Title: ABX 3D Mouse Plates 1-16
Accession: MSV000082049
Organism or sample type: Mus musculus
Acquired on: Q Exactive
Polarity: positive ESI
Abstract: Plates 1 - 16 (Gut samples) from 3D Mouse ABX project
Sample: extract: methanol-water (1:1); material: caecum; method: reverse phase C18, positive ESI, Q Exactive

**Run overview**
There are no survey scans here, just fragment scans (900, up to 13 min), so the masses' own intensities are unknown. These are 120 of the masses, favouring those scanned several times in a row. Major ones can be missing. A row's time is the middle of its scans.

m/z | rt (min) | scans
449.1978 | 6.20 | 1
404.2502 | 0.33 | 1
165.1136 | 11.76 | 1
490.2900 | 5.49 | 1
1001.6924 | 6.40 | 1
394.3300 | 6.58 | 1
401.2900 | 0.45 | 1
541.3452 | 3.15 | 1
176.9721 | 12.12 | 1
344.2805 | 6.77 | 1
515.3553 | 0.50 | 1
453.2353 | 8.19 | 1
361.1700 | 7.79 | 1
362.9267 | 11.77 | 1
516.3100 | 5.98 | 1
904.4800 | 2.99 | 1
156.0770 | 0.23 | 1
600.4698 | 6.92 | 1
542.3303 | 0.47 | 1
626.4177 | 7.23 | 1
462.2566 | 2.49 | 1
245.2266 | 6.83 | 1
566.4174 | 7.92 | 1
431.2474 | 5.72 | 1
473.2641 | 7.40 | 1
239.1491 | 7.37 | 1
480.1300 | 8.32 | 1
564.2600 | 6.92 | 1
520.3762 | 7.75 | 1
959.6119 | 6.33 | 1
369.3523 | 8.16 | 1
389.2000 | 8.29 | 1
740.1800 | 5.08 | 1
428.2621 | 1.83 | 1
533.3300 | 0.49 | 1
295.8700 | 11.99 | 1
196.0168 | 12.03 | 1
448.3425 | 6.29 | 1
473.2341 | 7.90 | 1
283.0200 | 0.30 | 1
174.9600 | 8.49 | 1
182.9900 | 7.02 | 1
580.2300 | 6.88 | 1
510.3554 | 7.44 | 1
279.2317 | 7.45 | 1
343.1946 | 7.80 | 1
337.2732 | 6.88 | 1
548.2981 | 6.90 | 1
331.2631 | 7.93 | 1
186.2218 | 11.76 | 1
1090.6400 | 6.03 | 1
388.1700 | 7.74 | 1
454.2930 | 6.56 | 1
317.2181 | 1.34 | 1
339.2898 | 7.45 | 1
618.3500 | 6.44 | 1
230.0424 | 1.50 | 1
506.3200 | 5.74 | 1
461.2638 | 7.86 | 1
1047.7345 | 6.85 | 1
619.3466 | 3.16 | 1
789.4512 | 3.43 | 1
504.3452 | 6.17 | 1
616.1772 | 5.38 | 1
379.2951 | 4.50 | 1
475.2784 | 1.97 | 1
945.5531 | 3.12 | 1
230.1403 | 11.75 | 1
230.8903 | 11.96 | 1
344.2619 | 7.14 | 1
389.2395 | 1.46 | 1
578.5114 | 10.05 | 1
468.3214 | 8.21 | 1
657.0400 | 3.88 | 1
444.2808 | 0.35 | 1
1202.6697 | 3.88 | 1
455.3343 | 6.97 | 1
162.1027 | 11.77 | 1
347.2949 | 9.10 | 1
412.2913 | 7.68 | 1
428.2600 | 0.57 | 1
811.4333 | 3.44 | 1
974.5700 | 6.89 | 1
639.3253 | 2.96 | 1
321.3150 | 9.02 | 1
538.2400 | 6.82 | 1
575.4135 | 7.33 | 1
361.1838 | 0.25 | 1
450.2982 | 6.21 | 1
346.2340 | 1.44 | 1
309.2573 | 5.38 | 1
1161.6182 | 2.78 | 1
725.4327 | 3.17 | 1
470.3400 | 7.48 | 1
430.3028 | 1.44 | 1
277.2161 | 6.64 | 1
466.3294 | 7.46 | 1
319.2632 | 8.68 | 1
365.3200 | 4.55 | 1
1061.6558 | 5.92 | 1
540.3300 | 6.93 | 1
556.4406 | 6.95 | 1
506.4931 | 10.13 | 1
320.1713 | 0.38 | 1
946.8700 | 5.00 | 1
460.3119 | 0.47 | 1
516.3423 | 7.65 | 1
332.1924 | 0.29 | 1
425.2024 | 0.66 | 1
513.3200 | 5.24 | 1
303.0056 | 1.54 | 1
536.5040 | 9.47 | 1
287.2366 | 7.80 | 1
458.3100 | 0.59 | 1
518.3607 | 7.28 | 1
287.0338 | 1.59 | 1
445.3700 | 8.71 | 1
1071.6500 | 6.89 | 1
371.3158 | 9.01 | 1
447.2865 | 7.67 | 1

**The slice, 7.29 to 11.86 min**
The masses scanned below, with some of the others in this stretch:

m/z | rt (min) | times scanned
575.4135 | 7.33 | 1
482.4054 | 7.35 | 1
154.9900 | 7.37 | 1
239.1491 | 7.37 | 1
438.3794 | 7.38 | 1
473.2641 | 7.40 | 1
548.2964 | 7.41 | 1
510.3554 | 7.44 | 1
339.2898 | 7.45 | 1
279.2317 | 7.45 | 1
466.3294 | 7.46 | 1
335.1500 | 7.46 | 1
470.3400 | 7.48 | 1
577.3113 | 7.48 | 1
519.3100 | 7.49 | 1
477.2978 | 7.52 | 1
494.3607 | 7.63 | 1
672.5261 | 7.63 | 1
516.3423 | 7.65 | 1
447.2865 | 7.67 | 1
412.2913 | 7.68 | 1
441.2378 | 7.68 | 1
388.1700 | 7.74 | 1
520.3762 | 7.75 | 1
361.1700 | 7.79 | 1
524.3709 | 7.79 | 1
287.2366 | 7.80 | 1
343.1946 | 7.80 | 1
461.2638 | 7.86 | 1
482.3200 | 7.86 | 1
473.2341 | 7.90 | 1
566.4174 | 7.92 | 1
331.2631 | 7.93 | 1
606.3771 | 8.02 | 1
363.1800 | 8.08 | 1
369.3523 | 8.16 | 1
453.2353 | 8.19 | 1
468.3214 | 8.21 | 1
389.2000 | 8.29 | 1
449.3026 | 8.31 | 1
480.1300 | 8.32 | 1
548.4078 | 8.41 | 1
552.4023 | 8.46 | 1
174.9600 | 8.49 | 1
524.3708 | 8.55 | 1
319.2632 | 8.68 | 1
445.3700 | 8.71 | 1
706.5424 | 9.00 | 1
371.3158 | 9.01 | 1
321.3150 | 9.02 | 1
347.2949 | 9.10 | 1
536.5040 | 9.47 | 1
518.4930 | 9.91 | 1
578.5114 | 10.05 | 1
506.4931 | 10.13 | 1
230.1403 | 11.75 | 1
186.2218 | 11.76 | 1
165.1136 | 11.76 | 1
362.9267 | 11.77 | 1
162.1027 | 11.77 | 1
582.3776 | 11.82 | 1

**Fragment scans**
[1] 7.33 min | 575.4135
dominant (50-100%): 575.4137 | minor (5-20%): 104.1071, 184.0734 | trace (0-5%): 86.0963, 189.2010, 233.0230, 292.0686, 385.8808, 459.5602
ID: Fragments with one fitting formula: 104.1071 C5H14NO+, 86.0963 C5H12N+.

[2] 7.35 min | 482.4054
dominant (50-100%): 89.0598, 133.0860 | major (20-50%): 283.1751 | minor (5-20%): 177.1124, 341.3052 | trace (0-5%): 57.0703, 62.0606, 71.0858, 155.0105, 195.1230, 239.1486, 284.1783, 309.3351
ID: Likely formula C25H52O7 ([M+NH4]+, ion C25H56NO7+). Class: Organooxygen compounds.
Possible structures for C25H52O7 [M+NH4]+ (probability):
CCCCCCCCCCCCCOCCOCCOCCOCCOCCOCCO 0.27
CCCCCCCCCCCC(C)OCCOCCOCCOCCOCCOCCO (in silico) 0.08
none of these 0.65
Fragment ions:
283.1751 = C12H27O7+ loss of C13H29N

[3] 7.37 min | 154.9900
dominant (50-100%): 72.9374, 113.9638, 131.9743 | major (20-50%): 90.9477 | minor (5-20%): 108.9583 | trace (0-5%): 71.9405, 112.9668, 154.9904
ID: Likely inorganic or metal-containing ion.

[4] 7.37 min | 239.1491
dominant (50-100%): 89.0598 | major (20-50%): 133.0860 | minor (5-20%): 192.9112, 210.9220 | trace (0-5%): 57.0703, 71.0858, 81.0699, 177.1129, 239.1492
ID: [M+H]+ of C10H22O6, probably pentaethylene glycol, OCCOCCOCCOCCOCCO. Class: Organooxygen compounds.
Possible structures for C10H22O6 [M+H]+ (probability):
pentaethylene glycol, OCCOCCOCCOCCOCCO 0.86
none of these 0.14
Fragment ions:
89.0598 = C4H9O2+ (piece *CCOCCO)
133.0860 = C6H13O3+ (piece *CCOCCOCCO)
239.1492 = C10H23O6+ precursor

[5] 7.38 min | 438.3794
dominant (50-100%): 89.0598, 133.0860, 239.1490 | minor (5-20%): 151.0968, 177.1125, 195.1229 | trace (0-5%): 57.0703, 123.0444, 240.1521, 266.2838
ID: Likely formula C23H48O6 ([M+NH4]+, ion C23H52NO6+). Class: Organooxygen compounds.
Possible structures for C23H48O6 [M+NH4]+ (probability):
2-[2-[2-[2-(2-tridecoxyethoxy)ethoxy]ethoxy]ethoxy]ethanol, CCCCCCCCCCCCCOCCOCCOCCOCCOCCO 0.20
CCCCCCCCCCCC(C)OCCOCCOCCOCCOCCO (in silico) 0.11
none of these 0.69
Fragment ions:
151.0968 = C6H15O4+
195.1229 = C8H19O5+
239.1490 = C10H23O6+ loss of C13H29N

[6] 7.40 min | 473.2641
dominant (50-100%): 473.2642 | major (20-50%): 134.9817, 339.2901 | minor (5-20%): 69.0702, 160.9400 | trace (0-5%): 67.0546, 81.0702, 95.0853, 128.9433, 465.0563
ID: Tentatively CCCCCCCCC=CCCCCCCCC(=O)OCC(O)COP(=O)(O)OC or a related isomer (C22H43O7P, [M+Na]+). Class: Glycerophospholipids.
Fragment ions:
67.0546 = C5H7+
69.0702 = C5H9+
81.0702 = C6H9+
95.0853 = C7H11+
134.9817 = CH5NaO4P+
339.2901 = C21H39O3+ loss of CH4NaO4P
473.2642 = C22H43NaO7P+ precursor

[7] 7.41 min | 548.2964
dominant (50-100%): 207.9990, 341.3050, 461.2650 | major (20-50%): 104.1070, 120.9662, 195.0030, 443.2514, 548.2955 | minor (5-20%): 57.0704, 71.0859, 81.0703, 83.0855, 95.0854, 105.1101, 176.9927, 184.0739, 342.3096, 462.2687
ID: A weak lead: LPS 18:0, C24H48NO9P, [M+Na]+.
Fragment ions:
57.0704 = C4H9+
71.0859 = C5H11+
81.0703 = C6H9+
83.0855 = C6H11+
95.0854 = C7H11+
104.1070 = C5H14NO+
176.9927 = C3H7NaO5P+
195.0030 = C3H9NaO6P+
207.9990 = C3H8NNaO6P+
341.3050 = C21H41O3+
548.2955 = C24H48NNaO9P+ precursor

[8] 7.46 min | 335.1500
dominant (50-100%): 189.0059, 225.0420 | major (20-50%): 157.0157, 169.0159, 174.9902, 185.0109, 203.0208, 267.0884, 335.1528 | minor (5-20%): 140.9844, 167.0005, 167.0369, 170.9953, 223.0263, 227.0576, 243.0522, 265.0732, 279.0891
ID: Likely nickel adduct ion: NiC16H27N3O+.

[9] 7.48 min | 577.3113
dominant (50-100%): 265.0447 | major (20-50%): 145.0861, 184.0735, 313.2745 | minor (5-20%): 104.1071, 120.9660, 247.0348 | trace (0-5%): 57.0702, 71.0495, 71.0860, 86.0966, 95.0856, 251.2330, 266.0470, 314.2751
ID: Fragments with one fitting formula: 145.0861 C7H13O3+, 104.1071 C5H14NO+.

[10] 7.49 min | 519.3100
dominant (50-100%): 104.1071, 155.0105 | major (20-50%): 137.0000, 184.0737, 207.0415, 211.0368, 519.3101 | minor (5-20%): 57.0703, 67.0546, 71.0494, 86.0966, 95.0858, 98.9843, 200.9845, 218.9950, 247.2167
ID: Fragments with one fitting formula: 104.1071 C5H14NO+, 95.0858 C7H11+, 86.0966 C5H12N+, 71.0494 C4H7O+, 67.0546 C5H7+, 57.0703 C4H9+.

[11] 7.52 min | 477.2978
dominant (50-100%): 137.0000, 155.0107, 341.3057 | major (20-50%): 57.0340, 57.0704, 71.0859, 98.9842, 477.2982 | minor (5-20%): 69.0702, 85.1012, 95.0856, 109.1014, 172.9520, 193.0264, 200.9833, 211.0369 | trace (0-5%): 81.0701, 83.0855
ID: Ion formula probably C24H46O7P+. Another ion of the same compound would help confirm this.
Fragment ions:
57.0340 = C3H5O+
57.0704 = C4H9+
69.0702 = C5H9+
71.0859 = C5H11+
83.0855 = C6H11+
85.1012 = C6H13+
95.0856 = C7H11+
98.9842 = H4O4P+
109.1014 = C8H13+
137.0000 = C3H6O4P+
155.0107 = C3H8O5P+
193.0264 = C6H10O5P+
211.0369 = C6H12O6P+
341.3057 = C21H41O3+ loss of C3H5O4P
477.2982 = C24H46O7P+ precursor

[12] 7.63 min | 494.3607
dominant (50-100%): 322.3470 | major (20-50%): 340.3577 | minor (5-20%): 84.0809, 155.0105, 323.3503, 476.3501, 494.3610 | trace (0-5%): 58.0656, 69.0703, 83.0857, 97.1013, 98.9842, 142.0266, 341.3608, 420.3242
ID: Lipid LPE O-20:1 (C25H52NO6P, [M+H]+), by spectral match. Belongs to ether lysophosphatidylethanolamine.
Fragment ions:
155.0105 = C3H8O5P+
322.3470 = C22H44N+ loss of C3H9O6P
340.3577 = C22H46NO+ loss of C3H7O5P
420.3242 = C22H47NO4P+ loss of C3H6O2
476.3501 = C25H51NO5P+ loss of H2O
494.3610 = C25H53NO6P+ precursor

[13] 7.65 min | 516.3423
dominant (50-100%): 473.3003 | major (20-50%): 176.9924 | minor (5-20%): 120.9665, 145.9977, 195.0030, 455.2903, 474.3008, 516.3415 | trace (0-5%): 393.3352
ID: Elutes with scan 12, and together they fit one molecule, C25H52NO6P, as [M+H]+ there and [M+Na]+ here. Probably LPE O-20:1, C25H52NO6P, as [M+Na]+.
Fragment ions:
145.9977 = C2H6NNaO3P+
176.9924 = C3H7NaO5P+
195.0030 = C3H9NaO6P+
455.2903 = C23H45NaO5P+ loss of C2H7NO
473.3003 = C23H47NaO6P+ loss of C2H5N
516.3415 = C25H52NNaO6P+ precursor

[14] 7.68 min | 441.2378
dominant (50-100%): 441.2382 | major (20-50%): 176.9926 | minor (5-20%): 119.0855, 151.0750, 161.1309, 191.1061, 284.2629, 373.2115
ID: Tentatively CPA(18:1(9Z)/0:0), CCCCCCCCC=CCCCCCCCC(=O)OCC1COP(=O)(O)O1 or a related isomer (C21H39O6P, [M+Na]+). Class: Glycerophospholipids.
Fragment ions:
119.0855 = C9H11+
151.0750 = C9H11O2+
176.9926 = C3H7NaO5P+
191.1061 = C12H15O2+
373.2115 = C17H35NaO5P+ loss of C4H4O
441.2382 = C21H39NaO6P+ precursor

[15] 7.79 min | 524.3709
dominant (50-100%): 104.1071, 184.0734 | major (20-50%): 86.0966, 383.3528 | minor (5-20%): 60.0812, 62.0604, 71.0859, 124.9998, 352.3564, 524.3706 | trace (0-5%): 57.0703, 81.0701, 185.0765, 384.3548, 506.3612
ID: Composition C26H55NO7P+; not identified further. Class: Glycerophospholipids.
Fragment ions:
57.0703 = C4H9+
60.0812 = C3H10N+
62.0604 = C2H8NO+
71.0859 = C5H11+
86.0966 = C5H12N+
104.1071 = C5H14NO+
124.9998 = C2H6O4P+
184.0734 = C5H15NO4P+
352.3564 = C23H46NO+ loss of C3H9O6P
383.3528 = C24H47O3+ loss of C2H8NO4P
524.3706 = C26H55NO7P+ precursor

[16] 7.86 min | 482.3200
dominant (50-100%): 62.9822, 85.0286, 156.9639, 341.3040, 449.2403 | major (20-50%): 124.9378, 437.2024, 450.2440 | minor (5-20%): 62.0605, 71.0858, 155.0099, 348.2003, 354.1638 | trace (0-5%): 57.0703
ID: Fragments with one fitting formula: 85.0286 C4H5O2+, 71.0858 C5H11+, 62.0605 C2H8NO+.

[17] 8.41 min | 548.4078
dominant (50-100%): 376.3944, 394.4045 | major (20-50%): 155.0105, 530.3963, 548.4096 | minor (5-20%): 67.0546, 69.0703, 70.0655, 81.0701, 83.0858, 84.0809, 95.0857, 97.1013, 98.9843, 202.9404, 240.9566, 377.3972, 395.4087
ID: [M+H]+ of LPE O-24:2, C29H58NO6P.
Fragment ions:
67.0546 = C5H7+
69.0703 = C5H9+
70.0655 = C4H8N+
81.0701 = C6H9+
83.0858 = C6H11+
84.0809 = C5H10N+
95.0857 = C7H11+
97.1013 = C7H13+
98.9843 = H4O4P+
155.0105 = C3H8O5P+
376.3944 = C26H50N+ loss of C3H9O6P
394.4045 = C26H52NO+ loss of C3H7O5P
530.3963 = C29H57NO5P+ loss of H2O
548.4096 = C29H59NO6P+ precursor

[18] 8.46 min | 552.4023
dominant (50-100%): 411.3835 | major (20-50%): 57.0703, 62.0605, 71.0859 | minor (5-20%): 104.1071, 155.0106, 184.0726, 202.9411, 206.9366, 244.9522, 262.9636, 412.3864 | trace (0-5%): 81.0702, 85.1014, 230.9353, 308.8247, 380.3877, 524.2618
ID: Composition C28H59NO7P+; not identified further. Class: Glycerophospholipids.
Fragment ions:
57.0703 = C4H9+
62.0605 = C2H8NO+
71.0859 = C5H11+
85.1014 = C6H13+
104.1071 = C5H14NO+
155.0106 = C3H8O5P+
184.0726 = C5H15NO4P+
380.3877 = C25H50NO+ loss of C3H9O6P
411.3835 = C26H51O3+ loss of C2H8NO4P

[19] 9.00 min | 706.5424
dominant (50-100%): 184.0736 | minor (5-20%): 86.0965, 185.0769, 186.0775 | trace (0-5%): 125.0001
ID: Likely formula C38H76NO8P ([M+H]+, ion C38H77NO8P+). Class: Glycerophospholipids.
Fragment ions:
86.0965 = C5H12N+
184.0736 = C5H15NO4P+

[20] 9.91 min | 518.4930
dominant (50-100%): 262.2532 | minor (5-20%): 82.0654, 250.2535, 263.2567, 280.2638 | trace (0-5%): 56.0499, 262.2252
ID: Composition C34H64NO2+; not identified further. Class: Sphingolipids.
Fragment ions:
82.0654 = C5H8N+
250.2535 = C17H32N+
262.2532 = C18H32N+
280.2638 = C18H34NO+

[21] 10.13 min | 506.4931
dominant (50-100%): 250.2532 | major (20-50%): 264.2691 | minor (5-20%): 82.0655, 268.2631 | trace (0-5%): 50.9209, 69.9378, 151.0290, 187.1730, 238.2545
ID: Level 3: Cer 33:1;O2 | C33H65NO3 | [M+H-H2O]+.
Fragment ions:
82.0655 = C5H8N+
250.2532 = C17H32N+
264.2691 = C18H34N+
268.2631 = C17H34NO+

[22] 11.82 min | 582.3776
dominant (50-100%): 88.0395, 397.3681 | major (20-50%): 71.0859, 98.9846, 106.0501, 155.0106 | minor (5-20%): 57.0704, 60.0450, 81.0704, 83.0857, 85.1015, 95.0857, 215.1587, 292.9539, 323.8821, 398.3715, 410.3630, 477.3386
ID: [M+H]+ of LPS 22:0, C28H56NO9P.
Fragment ions:
57.0704 = C4H9+
60.0450 = C2H6NO+
71.0859 = C5H11+
81.0704 = C6H9+
83.0857 = C6H11+
85.1015 = C6H13+
88.0395 = C3H6NO2+
95.0857 = C7H11+
98.9846 = H4O4P+
106.0501 = C3H8NO3+
155.0106 = C3H8O5P+
397.3681 = C25H49O3+ loss of C3H8NO6P
410.3630 = C25H48NO3+ loss of C3H9O6P

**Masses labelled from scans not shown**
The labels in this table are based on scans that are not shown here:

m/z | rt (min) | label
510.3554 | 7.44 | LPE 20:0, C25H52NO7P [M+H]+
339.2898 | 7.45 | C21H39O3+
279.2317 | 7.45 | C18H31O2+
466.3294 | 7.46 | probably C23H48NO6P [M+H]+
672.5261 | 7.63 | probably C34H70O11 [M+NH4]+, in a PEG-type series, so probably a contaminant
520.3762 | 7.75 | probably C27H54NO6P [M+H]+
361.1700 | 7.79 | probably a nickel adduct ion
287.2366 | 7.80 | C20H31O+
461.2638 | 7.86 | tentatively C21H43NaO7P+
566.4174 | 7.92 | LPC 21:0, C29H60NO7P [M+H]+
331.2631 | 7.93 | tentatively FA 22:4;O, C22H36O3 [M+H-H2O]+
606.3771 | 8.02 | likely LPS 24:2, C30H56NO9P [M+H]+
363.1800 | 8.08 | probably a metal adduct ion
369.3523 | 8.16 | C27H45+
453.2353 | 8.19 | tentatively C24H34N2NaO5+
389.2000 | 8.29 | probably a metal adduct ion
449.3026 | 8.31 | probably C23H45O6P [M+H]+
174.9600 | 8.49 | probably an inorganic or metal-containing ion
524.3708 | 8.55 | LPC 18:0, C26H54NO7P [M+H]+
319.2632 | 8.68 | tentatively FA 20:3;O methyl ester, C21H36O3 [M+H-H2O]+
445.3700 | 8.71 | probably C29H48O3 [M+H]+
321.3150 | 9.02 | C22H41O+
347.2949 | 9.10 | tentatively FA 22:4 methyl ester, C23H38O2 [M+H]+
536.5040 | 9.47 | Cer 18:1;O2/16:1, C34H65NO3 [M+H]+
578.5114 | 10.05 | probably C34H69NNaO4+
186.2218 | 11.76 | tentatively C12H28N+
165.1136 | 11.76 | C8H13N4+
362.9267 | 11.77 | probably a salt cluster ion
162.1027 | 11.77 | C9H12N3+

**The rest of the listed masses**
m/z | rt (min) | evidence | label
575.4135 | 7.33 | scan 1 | unlabelled
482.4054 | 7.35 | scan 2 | probably C25H52O7 [M+NH4]+
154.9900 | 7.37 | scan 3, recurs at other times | probably an inorganic or metal-containing ion (perhaps background, or a peak's tail)
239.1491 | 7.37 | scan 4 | likely pentaethylene glycol, C10H22O6 [M+H]+, usually a lab contaminant
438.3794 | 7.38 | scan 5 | probably C23H48O6 [M+NH4]+
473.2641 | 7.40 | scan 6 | tentatively CCCCCCCCC=CCCCCCCCC(=O)OCC(O)COP(=O)(O)OC or an isomer, C22H43O7P [M+Na]+
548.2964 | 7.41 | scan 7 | tentatively LPS 18:0, C24H48NO9P [M+Na]+
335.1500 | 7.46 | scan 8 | probably a nickel adduct ion
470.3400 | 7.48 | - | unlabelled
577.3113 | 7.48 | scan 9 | unlabelled
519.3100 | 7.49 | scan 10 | unlabelled
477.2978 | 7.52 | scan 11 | tentatively C24H46O7P+
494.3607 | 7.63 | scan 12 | putatively LPE O-20:1, C25H52NO6P [M+H]+
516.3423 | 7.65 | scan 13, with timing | probably [M+Na]+ of the molecule that gives 494.3607 (putatively LPE O-20:1)
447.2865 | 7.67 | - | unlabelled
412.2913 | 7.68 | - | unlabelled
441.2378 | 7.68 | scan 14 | tentatively CPA(18:1(9Z)/0:0) or an isomer, C21H39O6P [M+Na]+
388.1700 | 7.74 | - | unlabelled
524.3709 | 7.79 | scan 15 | C26H55NO7P+
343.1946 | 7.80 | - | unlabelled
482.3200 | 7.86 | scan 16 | unlabelled
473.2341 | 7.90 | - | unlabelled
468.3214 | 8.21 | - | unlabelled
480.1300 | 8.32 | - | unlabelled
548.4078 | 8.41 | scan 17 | LPE O-24:2, C29H58NO6P [M+H]+
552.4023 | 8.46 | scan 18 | C28H59NO7P+
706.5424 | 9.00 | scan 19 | probably C38H76NO8P [M+H]+
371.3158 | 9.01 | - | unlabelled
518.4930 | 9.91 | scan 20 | C34H64NO2+
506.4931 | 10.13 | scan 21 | Cer 33:1;O2, C33H65NO3 [M+H-H2O]+
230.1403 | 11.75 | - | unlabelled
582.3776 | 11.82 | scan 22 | LPS 22:0, C28H56NO9P [M+H]+

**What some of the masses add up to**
- At 7.63 min, 2 masses probably come from one molecule, putatively LPE O-20:1 (C25H52NO6P): 494.3607 [M+H]+ and 516.3423 [M+Na]+.